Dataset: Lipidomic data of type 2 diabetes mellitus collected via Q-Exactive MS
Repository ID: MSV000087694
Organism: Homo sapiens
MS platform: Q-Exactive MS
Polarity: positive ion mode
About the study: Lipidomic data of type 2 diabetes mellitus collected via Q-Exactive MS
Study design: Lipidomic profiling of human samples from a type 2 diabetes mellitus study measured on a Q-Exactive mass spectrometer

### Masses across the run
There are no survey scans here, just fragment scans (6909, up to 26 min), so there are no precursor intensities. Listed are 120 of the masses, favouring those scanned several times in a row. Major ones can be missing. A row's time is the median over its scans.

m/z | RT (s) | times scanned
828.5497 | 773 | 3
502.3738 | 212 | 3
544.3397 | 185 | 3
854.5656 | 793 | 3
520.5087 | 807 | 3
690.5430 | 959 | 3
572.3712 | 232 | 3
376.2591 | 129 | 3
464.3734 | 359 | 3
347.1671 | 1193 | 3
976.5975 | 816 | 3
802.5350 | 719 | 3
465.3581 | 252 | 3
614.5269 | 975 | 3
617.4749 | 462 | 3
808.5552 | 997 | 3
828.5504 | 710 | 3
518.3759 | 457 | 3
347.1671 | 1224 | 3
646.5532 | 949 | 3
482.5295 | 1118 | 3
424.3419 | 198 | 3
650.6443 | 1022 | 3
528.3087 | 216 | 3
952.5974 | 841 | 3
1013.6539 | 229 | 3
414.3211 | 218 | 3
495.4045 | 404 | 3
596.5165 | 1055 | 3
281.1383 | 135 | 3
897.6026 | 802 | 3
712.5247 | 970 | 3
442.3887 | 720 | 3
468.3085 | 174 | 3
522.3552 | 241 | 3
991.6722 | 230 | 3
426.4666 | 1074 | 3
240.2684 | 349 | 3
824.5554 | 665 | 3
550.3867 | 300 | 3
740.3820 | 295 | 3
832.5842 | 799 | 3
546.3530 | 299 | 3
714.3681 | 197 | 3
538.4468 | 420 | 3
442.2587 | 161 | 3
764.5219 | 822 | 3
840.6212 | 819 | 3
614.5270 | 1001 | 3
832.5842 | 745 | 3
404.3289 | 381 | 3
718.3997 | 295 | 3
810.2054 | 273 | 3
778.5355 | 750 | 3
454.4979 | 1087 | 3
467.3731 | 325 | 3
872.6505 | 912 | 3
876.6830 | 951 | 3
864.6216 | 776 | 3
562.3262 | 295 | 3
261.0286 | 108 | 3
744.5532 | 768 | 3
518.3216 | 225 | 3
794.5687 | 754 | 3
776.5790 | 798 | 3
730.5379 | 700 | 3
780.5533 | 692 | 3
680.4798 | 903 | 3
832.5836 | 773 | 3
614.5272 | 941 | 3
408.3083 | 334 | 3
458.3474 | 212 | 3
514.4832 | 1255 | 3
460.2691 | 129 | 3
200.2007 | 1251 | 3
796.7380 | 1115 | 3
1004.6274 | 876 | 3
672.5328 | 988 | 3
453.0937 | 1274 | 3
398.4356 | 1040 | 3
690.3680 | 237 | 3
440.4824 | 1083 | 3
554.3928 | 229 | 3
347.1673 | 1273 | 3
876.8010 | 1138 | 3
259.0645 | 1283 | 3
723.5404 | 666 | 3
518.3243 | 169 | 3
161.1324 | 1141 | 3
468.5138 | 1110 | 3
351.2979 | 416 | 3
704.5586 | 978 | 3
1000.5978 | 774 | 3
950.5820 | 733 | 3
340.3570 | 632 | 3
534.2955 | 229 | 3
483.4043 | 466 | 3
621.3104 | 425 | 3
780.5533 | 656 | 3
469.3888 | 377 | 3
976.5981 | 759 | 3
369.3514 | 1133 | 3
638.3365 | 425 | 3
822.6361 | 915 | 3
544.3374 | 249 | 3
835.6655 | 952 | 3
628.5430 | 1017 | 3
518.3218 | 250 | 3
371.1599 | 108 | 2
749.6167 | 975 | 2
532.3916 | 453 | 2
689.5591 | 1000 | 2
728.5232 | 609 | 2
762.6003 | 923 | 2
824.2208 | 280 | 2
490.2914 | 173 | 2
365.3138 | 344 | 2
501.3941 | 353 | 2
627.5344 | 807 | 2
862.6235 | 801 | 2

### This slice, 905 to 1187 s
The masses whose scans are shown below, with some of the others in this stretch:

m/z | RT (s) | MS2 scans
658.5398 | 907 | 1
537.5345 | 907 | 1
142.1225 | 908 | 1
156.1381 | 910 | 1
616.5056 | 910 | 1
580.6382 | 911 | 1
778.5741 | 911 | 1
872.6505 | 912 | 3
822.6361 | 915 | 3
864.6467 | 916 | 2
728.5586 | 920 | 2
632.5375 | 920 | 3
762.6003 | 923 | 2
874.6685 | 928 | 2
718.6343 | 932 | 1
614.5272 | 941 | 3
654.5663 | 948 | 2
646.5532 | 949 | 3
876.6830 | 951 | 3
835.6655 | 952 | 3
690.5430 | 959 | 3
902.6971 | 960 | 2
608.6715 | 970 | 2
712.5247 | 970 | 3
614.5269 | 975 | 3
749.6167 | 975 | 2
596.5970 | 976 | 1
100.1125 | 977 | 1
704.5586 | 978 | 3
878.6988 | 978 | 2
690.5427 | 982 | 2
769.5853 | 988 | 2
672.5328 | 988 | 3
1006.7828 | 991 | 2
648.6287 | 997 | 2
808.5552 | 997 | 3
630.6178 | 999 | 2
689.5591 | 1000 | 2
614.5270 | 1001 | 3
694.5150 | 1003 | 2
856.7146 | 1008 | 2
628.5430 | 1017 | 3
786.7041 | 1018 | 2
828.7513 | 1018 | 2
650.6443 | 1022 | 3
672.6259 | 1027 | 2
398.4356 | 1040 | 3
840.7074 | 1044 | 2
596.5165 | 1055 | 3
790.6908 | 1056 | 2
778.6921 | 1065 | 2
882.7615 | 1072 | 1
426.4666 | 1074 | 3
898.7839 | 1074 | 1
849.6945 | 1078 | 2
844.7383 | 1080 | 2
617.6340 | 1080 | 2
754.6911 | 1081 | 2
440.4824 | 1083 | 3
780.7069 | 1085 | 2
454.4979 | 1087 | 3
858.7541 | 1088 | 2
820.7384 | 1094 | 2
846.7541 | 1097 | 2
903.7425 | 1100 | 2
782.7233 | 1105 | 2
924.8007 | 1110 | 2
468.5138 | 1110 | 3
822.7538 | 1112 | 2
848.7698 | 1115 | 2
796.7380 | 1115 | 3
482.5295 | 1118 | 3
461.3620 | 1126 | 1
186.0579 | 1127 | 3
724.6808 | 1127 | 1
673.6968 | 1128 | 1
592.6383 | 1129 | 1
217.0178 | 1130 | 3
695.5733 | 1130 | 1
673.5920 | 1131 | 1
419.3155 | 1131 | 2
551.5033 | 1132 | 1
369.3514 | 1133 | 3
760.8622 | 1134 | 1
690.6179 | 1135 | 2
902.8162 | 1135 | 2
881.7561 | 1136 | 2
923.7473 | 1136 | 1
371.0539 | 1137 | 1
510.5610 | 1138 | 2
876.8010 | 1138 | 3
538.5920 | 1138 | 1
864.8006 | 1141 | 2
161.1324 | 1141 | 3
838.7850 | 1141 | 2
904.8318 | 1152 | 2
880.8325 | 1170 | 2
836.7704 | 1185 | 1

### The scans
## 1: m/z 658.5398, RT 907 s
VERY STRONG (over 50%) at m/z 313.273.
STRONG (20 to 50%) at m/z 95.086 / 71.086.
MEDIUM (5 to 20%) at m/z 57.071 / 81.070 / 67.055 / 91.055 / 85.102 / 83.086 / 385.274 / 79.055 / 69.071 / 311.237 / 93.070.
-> Ion formula C41H72NO5+; adduct and structure open. Likely class: Glycerolipids.
Peak formulas, by exact mass: 57.071 = C4H9+; 67.055 = C5H7+; 69.071 = C5H9+; 71.086 = C5H11+; 79.055 = C6H7+; 81.070 = C6H9+; 83.086 = C6H11+; 85.102 = C6H13+; 91.055 = C7H7+; 93.070 = C7H9+; 95.086 = C7H11+; 385.274 = C25H37O3+

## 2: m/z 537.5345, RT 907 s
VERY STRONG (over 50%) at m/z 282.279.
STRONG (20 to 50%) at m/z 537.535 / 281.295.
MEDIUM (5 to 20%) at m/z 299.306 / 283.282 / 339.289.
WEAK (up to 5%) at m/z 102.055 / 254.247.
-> Ion formula C34H69N2O2+; adduct and structure open.

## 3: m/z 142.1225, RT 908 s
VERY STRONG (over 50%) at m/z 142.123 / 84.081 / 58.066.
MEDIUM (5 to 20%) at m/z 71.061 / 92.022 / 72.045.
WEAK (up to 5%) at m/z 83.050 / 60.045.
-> Likely formula C8H15NO ([M+H]+, ion C8H16NO+).
Peak formulas, by exact mass: 58.066 = C3H8N+ (loss of C5H8O); 72.045 = C3H6NO+ (loss of C5H10); 83.050 = C5H7O+ (loss of C3H9N); 84.081 = C5H10N+ (loss of C3H6O); 142.123 = precursor

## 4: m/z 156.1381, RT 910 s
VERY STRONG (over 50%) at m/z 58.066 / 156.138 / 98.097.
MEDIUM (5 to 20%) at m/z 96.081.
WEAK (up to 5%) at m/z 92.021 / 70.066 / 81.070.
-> [M+H]+ of C9H17NO; best candidate, uncertain: Triacetonamine, CC1(C)CC(=O)CC(C)(C)N1.
Structure candidates for C9H17NO [M+H]+, most likely first: Triacetonamine, CC1(C)CC(=O)CC(C)(C)N1: 66%; not listed: 34%
Peak formulas, by exact mass: 58.066 = C3H8N+ (loss of C6H10O); 96.081 = C6H10N+ (loss of C3H8O); 98.097 = C6H12N+ (loss of C3H6O); 156.138 = precursor

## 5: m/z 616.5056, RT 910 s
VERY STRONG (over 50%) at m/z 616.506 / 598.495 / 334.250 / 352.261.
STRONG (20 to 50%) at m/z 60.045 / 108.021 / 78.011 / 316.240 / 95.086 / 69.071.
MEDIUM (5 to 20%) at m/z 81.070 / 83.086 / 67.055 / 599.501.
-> By mass alone: 95.086 C7H11+, 83.086 C6H11+, 81.070 C6H9+, 69.071 C5H9+, 67.055 C5H7+. Ranked ion formulas (unconfirmed): C37H66N3O4+ 0.13.

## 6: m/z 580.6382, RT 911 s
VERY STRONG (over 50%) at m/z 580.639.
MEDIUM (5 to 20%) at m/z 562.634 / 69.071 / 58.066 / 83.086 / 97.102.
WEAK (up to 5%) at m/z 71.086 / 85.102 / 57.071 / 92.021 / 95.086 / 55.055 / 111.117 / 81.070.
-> Likely formula C39H81NO ([M+H]+, ion C39H82NO+).
Peak formulas, by exact mass: 55.055 = C4H7+; 57.071 = C4H9+; 58.066 = C3H8N+; 69.071 = C5H9+; 71.086 = C5H11+; 81.070 = C6H9+; 83.086 = C6H11+; 85.102 = C6H13+; 95.086 = C7H11+; 97.102 = C7H13+; 111.117 = C8H15+; 580.639 = precursor

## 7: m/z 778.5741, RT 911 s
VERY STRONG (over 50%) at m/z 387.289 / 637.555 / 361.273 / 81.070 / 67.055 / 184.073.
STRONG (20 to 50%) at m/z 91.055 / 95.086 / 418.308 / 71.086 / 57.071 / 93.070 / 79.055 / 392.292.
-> Ion formula C45H81NO7P+; adduct and structure open.
Peak formulas, by exact mass: 57.071 = C4H9+; 67.055 = C5H7+; 71.086 = C5H11+; 79.055 = C6H7+; 81.070 = C6H9+; 91.055 = C7H7+; 93.070 = C7H9+; 95.086 = C7H11+; 184.073 = C5H15NO4P+; 392.292 = C20H43NO4P+; 418.308 = C26H42O4+•

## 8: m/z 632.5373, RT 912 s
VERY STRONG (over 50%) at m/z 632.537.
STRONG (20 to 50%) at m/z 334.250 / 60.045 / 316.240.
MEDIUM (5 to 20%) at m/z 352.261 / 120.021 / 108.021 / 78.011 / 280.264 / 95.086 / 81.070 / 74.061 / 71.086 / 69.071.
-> By mass alone: 95.086 C7H11+, 81.070 C6H9+, 74.061 C3H8NO+, 71.086 C5H11+, 69.071 C5H9+.

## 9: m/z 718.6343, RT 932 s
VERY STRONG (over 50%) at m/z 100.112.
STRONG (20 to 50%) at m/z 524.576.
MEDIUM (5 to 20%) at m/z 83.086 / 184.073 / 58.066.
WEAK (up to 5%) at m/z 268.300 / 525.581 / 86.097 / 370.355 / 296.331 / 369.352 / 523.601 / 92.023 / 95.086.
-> Ranked ion formulas (unconfirmed): C45H84NO5+ 0.78. If C45H84NO5+: assigned ions: 268.300 C18H38N+, 83.086 C6H11+.

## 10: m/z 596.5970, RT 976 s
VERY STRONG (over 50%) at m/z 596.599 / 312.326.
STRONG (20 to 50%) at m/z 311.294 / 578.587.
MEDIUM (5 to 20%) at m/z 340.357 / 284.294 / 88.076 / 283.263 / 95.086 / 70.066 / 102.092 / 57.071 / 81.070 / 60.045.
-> Probably Cer 38:0;O2, C38H77NO3, as [M+H]+.
Peak formulas, by exact mass: 57.071 = C4H9+; 60.045 = C2H6NO+; 70.066 = C4H8N+; 81.070 = C6H9+; 88.076 = C4H10NO+; 95.086 = C7H11+; 102.092 = C5H12NO+; 283.263 = C18H35O2+; 312.326 = C20H42NO+; 596.599 = precursor

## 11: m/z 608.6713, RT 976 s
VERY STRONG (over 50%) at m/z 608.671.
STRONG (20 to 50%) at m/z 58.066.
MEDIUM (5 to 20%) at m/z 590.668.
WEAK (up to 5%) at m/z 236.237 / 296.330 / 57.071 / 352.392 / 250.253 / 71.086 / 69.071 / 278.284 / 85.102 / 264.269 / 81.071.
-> Tentative composition C41H86NO+. A better scan would help confirm this.
Peak formulas, by exact mass: 57.071 = C4H9+; 58.066 = C3H8N+; 69.071 = C5H9+; 71.086 = C5H11+; 81.071 = C6H9+; 85.102 = C6H13+; 608.671 = precursor

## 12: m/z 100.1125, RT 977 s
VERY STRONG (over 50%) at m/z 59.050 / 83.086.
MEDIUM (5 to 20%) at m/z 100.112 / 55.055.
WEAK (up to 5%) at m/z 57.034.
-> Ion formula C6H14N+; adduct and structure open. Much of the strong signal is not assigned to this ion.

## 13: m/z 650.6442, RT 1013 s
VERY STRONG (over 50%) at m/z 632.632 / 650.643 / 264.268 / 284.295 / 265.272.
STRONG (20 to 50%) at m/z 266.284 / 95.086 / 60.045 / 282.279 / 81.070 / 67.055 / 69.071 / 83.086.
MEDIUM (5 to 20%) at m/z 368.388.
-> Fragments are those of a ceramide. Mass fits Cer 18:1;O2/24:0, C42H83NO3, as [M+H]+.
Peak formulas, by exact mass: 60.045 = C2H6NO+; 67.055 = C5H7+; 69.071 = C5H9+; 81.070 = C6H9+; 83.086 = C6H11+; 95.086 = C7H11+; 650.643 = precursor

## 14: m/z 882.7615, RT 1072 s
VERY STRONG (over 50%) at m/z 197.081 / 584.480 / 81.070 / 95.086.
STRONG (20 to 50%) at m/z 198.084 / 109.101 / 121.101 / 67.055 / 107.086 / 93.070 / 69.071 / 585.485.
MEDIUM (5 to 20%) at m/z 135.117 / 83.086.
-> By mass alone: 135.117 C10H15+, 121.101 C9H13+, 109.101 C8H13+, 107.086 C8H11+, 95.086 C7H11+, 93.070 C7H9+, 83.086 C6H11+, 81.070 C6H9+, 69.071 C5H9+, 67.055 C5H7+.

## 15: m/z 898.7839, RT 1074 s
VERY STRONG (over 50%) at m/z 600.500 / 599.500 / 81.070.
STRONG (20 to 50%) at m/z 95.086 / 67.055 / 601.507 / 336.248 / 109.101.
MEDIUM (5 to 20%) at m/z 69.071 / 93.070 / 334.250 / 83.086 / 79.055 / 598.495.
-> By mass alone: 109.101 C8H13+, 95.086 C7H11+, 93.070 C7H9+, 83.086 C6H11+, 81.070 C6H9+, 79.055 C6H7+, 69.071 C5H9+, 67.055 C5H7+.

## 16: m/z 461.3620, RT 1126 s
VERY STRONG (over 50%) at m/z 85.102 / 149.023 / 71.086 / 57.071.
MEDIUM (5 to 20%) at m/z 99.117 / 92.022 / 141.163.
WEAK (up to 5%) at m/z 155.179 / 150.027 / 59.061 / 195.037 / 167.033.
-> [M+H]+ of C29H48O4; a weak lead is CC(C)CCCCCCCCOC(=O)c1ccccc1C(=O)OCCCCCCCC(C)C or something close to it.
Structure candidates for C29H48O4 [M+H]+, most likely first: CC(C)CCCCCCCCOC(=O)c1ccccc1C(=O)OCCCCCCCC(C)C: 16%; 1-O-decyl 2-O-undecyl benzene-1,2-dicarboxylate, CCCCCCCCCCCOC(=O)c1ccccc1C(=O)OCCCCCCCCCC: 8%; CC(C)CCCCCCCCCCOC(=O)c1ccccc1C(=O)OCCCCCC(C)C: 5%; 1-O-decyl 2-O-(9-methyldecyl) benzene-1,2-dicarboxylate, CCCCCCCCCCOC(=O)c1ccccc1C(=O)OCCCCCCCCC(C)C: 4%; 2-O-(8-methylnonyl) 1-O-undecyl benzene-1,2-dicarboxylate, CCCCCCCCCCCOC(=O)c1ccccc1C(=O)OCCCCCCCC(C)C: 3%; not listed: 64%
Peak formulas, by exact mass: 57.071 = C4H9+; 71.086 = C5H11+; 85.102 = C6H13+; 99.117 = C7H15+; 141.163 = C10H21+; 149.023 = C8H5O3+

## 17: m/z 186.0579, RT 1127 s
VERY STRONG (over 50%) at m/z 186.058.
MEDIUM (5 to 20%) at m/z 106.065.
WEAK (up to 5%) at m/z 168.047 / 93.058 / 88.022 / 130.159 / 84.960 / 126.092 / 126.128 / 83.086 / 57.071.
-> Tentative composition C8H12NO2S+.
Peak formulas, by exact mass: 83.086 = C6H11+; 88.022 = C3H6NS+ (loss of C5H6O2); 93.058 = C6H7N+•; 106.065 = C7H8N+ (loss of CH4O2S); 126.092 = C7H12NO+ (loss of COS); 186.058 = precursor

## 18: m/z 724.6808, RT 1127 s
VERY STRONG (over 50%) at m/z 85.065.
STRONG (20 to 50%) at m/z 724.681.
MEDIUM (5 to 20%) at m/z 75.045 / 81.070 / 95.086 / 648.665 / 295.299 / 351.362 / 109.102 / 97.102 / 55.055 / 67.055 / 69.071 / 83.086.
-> Tentative composition C45H90NO5+.
Peak formulas, by exact mass: 55.055 = C4H7+; 67.055 = C5H7+; 69.071 = C5H9+; 75.045 = C3H7O2+; 81.070 = C6H9+; 83.086 = C6H11+; 85.065 = C5H9O+; 95.086 = C7H11+; 97.102 = C7H13+; 109.102 = C8H13+; 648.665 = C43H86NO2+ (loss of C2H4O3); 724.681 = precursor

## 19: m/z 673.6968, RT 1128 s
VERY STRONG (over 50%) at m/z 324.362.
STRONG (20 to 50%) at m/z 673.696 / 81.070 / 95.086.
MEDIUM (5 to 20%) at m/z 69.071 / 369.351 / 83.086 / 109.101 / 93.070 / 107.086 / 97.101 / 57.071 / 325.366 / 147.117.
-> By mass alone: 109.101 C8H13+, 107.086 C8H11+, 97.101 C7H13+, 95.086 C7H11+, 93.070 C7H9+, 83.086 C6H11+, 81.070 C6H9+, 69.071 C5H9+.

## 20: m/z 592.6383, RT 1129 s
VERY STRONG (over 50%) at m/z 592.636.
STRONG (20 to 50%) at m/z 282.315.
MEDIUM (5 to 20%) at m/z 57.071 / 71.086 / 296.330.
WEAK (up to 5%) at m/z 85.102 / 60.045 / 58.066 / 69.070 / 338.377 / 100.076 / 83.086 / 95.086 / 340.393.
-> By mass alone: 100.076 C5H10NO+, 95.086 C7H11+, 85.102 C6H13+, 83.086 C6H11+, 71.086 C5H11+, 69.070 C5H9+, 60.045 C2H6NO+, 58.066 C3H8N+.

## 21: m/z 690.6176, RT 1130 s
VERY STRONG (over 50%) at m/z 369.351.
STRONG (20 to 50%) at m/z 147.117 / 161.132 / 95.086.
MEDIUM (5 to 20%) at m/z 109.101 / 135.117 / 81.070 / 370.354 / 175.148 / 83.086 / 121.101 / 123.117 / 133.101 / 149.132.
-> Lipid: CE 20:4 (C47H76O2, [M+NH4]+). Double-bond position and branching are not determined.
Peak formulas, by exact mass: 81.070 = C6H9+; 83.086 = C6H11+; 95.086 = C7H11+; 109.101 = C8H13+; 121.101 = C9H13+; 123.117 = C9H15+; 133.101 = C10H13+; 135.117 = C10H15+; 147.117 = C11H15+; 149.132 = C11H17+; 161.132 = C12H17+; 175.148 = C13H19+

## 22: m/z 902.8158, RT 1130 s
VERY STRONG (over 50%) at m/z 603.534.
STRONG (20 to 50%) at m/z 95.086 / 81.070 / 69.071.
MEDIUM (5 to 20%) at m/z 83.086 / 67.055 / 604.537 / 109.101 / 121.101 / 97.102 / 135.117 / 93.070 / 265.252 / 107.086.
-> [M+NH4]+ of TG 54:3, C57H104O6 (rule-based lipid annotation).
Peak formulas, by exact mass: 67.055 = C5H7+; 69.071 = C5H9+; 81.070 = C6H9+; 83.086 = C6H11+; 93.070 = C7H9+; 95.086 = C7H11+; 97.102 = C7H13+; 107.086 = C8H11+; 109.101 = C8H13+; 121.101 = C9H13+; 135.117 = C10H15+

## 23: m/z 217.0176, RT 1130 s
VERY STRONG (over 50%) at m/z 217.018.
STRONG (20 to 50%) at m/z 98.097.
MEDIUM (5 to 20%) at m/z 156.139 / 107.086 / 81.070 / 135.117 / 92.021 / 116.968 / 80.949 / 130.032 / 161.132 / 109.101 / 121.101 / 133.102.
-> Likely inorganic or metal-containing ion. A better scan would help confirm this.

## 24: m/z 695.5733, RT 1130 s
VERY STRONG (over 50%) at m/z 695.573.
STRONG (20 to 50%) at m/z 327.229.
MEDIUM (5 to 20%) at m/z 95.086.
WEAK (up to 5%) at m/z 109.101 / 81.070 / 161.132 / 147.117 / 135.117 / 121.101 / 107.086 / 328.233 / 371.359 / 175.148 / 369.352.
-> Appears at about the same time as scan 21, and together they fit one molecule, C47H76O2, as [M+NH4]+ there and [M+Na]+ here. The ion is then C47H76NaO2+.

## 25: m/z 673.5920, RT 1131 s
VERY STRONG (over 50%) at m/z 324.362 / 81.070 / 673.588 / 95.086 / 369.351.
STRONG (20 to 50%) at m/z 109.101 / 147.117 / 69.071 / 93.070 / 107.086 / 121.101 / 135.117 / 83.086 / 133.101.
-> Elutes with scan 21, and the two masses fit one molecule, C47H76O2, as [M+NH4]+ there and [M+H]+ here. Going by this scan only: By mass alone: 135.117 C10H15+, 121.101 C9H13+, 109.101 C8H13+, 107.086 C8H11+, 95.086 C7H11+, 93.070 C7H9+, 83.086 C6H11+, 81.070 C6H9+, 69.071 C5H9+.

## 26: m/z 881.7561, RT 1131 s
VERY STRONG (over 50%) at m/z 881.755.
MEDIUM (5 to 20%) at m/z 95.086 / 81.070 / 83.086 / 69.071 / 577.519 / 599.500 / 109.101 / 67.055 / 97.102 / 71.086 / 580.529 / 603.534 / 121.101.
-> Likely formula C55H102O6 ([M+Na]+, ion C55H102NaO6+). Likely class: Glycerolipids.
Peak formulas, by exact mass: 67.055 = C5H7+; 69.071 = C5H9+; 71.086 = C5H11+; 81.070 = C6H9+; 83.086 = C6H11+; 95.086 = C7H11+; 97.102 = C7H13+; 109.101 = C8H13+; 121.101 = C9H13+; 577.519 = C35H70NaO4+; 603.534 = C37H72NaO4+; 881.755 = precursor

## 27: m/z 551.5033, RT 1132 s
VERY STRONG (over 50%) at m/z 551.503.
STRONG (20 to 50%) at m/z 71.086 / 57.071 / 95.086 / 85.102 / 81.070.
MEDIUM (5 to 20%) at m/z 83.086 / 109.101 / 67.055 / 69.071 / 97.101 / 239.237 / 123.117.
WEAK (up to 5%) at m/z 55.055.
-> Tentative composition C35H67O4+.
Peak formulas, by exact mass: 55.055 = C4H7+; 57.071 = C4H9+; 67.055 = C5H7+; 69.071 = C5H9+; 71.086 = C5H11+; 81.070 = C6H9+; 83.086 = C6H11+; 85.102 = C6H13+; 95.086 = C7H11+; 97.101 = C7H13+; 109.101 = C8H13+; 123.117 = C9H15+; 551.503 = precursor

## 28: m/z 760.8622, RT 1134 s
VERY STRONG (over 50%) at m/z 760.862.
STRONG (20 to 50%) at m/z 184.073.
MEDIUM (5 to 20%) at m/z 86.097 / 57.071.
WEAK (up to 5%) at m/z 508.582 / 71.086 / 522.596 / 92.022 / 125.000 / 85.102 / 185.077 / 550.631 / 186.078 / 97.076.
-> By mass alone: 86.097 C5H12N+, 85.102 C6H13+, 71.086 C5H11+.

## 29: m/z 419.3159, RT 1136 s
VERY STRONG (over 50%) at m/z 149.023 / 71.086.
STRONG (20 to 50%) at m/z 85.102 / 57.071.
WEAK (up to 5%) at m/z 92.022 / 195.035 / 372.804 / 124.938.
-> Likely formula C26H42O4 ([M+H]+, ion C26H43O4+).
Peak formulas, by exact mass: 57.071 = C4H9+; 71.086 = C5H11+; 85.102 = C6H13+; 149.023 = C8H5O3+

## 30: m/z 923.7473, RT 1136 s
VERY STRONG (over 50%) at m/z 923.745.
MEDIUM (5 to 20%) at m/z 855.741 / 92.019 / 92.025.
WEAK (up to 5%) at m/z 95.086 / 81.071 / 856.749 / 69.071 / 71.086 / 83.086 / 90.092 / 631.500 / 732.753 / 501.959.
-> Appears at about the same time as scan 22, and the two masses fit one molecule, C57H104O6, as [M+NH4]+ there and [M+K]+ here. The ion is then C57H104KO6+.

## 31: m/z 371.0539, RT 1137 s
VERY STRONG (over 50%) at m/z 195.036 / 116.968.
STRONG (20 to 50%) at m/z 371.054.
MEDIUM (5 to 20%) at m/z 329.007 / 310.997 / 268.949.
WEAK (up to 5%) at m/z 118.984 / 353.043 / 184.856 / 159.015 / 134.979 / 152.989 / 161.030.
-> Likely metal adduct ion.

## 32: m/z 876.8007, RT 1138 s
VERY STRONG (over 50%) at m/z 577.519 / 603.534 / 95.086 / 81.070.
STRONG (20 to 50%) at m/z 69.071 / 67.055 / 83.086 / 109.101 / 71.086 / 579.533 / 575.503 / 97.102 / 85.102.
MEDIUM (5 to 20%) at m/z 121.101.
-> Comes out with scan 26, and the two masses fit one molecule, C55H102O6, as [M+Na]+ there and [M+NH4]+ here. Lipid: TG 52:2 (C55H102O6, [M+NH4]+). Sum composition; the individual chains are not resolved.
Peak formulas, by exact mass: 67.055 = C5H7+; 69.071 = C5H9+; 71.086 = C5H11+; 81.070 = C6H9+; 83.086 = C6H11+; 85.102 = C6H13+; 95.086 = C7H11+; 97.102 = C7H13+; 109.101 = C8H13+; 121.101 = C9H13+; 575.503 = C37H67O4+; 577.519 = C37H69O4+

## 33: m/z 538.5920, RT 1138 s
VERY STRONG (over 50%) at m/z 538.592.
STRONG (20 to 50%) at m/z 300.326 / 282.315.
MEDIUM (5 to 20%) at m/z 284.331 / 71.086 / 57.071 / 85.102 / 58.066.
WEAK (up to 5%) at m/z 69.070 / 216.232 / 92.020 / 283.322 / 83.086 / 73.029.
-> Likely formula C36H76NO ([M]+, ion C36H76NO+).
Structure candidates for C36H76NO [M]+, most likely first: CCCCCCCCCCCCCCCCC[N+](C)(C)CC(O)CCCCCCCCCCCCCCC (in silico): 13%; not listed: 87%
Peak formulas, by exact mass: 57.071 = C4H9+; 58.066 = C3H8N+; 69.070 = C5H9+; 71.086 = C5H11+; 83.086 = C6H11+; 85.102 = C6H13+; 216.232 = C13H30NO+; 284.331 = C19H42N+; 538.592 = precursor

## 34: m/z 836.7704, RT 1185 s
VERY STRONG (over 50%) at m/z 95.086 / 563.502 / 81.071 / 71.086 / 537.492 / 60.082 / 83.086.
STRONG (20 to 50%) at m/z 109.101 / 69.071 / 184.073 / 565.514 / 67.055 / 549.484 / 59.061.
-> By mass alone: 109.101 C8H13+, 95.086 C7H11+, 83.086 C6H11+, 81.071 C6H9+, 69.071 C5H9+, 67.055 C5H7+, 59.061 C2H7N2+.

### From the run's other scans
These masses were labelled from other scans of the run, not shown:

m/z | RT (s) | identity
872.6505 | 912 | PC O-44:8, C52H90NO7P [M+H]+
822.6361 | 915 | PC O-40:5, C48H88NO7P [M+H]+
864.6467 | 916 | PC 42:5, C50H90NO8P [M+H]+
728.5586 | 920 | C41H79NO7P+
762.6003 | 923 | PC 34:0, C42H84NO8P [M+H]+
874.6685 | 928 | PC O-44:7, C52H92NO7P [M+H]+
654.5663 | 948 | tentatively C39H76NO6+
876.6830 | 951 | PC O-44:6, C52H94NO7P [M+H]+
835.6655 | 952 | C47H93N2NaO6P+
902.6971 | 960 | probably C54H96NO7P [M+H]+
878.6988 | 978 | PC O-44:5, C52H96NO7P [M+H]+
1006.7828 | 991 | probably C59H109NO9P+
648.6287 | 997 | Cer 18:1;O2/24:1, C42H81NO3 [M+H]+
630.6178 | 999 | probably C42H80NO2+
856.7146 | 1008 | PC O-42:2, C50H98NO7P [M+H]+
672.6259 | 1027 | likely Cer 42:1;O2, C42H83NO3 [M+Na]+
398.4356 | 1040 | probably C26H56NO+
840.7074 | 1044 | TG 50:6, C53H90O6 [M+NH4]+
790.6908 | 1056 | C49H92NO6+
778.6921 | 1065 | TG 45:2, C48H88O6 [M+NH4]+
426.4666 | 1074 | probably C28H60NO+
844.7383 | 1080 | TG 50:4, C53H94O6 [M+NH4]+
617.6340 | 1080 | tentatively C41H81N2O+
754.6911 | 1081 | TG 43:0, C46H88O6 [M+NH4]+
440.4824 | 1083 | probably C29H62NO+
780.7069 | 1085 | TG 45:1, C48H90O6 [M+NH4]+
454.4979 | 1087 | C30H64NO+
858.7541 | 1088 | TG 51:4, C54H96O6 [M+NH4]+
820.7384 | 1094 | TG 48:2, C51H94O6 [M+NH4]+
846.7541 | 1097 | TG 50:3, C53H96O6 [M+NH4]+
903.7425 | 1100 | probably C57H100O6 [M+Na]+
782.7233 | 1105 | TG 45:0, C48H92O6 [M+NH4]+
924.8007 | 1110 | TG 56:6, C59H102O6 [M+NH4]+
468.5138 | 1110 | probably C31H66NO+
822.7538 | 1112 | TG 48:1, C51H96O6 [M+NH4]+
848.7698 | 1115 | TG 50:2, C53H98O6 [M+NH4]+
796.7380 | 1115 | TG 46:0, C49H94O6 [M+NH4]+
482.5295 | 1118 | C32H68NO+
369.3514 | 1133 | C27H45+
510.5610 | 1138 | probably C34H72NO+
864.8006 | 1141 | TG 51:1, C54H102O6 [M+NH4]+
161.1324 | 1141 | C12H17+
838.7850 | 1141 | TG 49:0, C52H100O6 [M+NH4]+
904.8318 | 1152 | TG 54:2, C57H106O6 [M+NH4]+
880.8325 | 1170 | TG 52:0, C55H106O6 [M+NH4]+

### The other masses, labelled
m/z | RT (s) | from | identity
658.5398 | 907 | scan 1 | C41H72NO5+
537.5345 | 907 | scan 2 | probably C34H69N2O2+
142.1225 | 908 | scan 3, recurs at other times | probably C8H15NO [M+H]+ (perhaps background, or a peak's tail)
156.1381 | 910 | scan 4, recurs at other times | tentatively Triacetonamine, C9H17NO [M+H]+, usually a lab contaminant (perhaps background, or a peak's tail)
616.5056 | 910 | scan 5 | unknown
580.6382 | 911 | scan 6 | probably C39H81NO [M+H]+
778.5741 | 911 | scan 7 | C45H81NO7P+
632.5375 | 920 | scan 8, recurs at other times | unknown (perhaps background, or a peak's tail)
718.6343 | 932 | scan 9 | unknown
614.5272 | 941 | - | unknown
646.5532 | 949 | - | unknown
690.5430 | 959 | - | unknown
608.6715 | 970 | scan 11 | tentatively C41H86NO+
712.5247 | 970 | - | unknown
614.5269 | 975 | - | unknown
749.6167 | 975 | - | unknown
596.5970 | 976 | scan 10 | likely Cer 38:0;O2, C38H77NO3 [M+H]+
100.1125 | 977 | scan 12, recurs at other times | probably C6H14N+ (the spectrum may be mixed) (perhaps background, or a peak's tail)
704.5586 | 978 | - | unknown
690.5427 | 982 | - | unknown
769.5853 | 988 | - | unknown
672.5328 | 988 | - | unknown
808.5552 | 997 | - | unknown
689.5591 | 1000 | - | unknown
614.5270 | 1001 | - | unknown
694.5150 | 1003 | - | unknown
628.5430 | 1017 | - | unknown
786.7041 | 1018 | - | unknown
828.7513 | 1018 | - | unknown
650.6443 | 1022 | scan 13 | Cer 18:1;O2/24:0, C42H83NO3 [M+H]+
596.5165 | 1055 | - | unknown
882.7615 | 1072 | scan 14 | unknown
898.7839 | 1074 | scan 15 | unknown
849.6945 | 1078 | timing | probably [M+Na]+ of the molecule that gives 844.7383 (TG 50:4)
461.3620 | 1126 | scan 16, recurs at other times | tentatively CC(C)CCCCCCCCOC(=O)c1ccccc1C(=O)OCCCCCCCC(C)C or an isomer, C29H48O4 [M+H]+, usually a lab contaminant (perhaps background, or a peak's tail)
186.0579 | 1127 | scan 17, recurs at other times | tentatively C8H12NO2S+ (perhaps background, or a peak's tail)
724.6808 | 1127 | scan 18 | tentatively C45H90NO5+
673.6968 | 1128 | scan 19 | unknown
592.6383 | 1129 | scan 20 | unknown
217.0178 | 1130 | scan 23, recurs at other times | probably an inorganic or metal-containing ion (perhaps background, or a peak's tail)
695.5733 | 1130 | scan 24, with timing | probably [M+Na]+ of the molecule that gives 690.6179 (CE 20:4)
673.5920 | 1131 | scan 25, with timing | probably [M+H]+ of the molecule that gives 690.6179 (CE 20:4)
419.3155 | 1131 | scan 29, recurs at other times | probably C26H42O4 [M+H]+ (perhaps background, or a peak's tail)
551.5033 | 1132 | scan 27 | tentatively C35H67O4+
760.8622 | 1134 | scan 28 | unknown
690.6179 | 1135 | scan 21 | CE 20:4, C47H76O2 [M+NH4]+
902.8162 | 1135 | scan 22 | TG 54:3, C57H104O6 [M+NH4]+
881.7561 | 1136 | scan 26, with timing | probably [M+Na]+ of the molecule that gives 876.8010 (TG 52:2)
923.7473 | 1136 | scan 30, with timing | probably [M+K]+ of the molecule that gives 902.8162 (TG 54:3)
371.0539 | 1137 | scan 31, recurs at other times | probably a metal adduct ion (perhaps background, or a peak's tail)
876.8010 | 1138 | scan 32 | TG 52:2, C55H102O6 [M+NH4]+
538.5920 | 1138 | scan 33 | probably C36H76NO [M]+
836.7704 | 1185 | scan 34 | unknown

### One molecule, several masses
- At 1080 s, 2 masses probably come from one molecule, TG 50:4 (C53H94O6): 844.7383 [M+NH4]+ and 849.6945 [M+Na]+.
- At 1135 s, 3 masses probably come from one molecule, CE 20:4 (C47H76O2): 690.6179 [M+NH4]+, 673.5920 [M+H]+ and 695.5733 [M+Na]+.
- At 1135 s, 2 masses probably come from one molecule, TG 54:3 (C57H104O6): 902.8162 [M+NH4]+ and 923.7473 [M+K]+.
- At 1138 s, 2 masses probably come from one molecule, TG 52:2 (C55H102O6): 876.8010 [M+NH4]+ and 881.7561 [M+Na]+.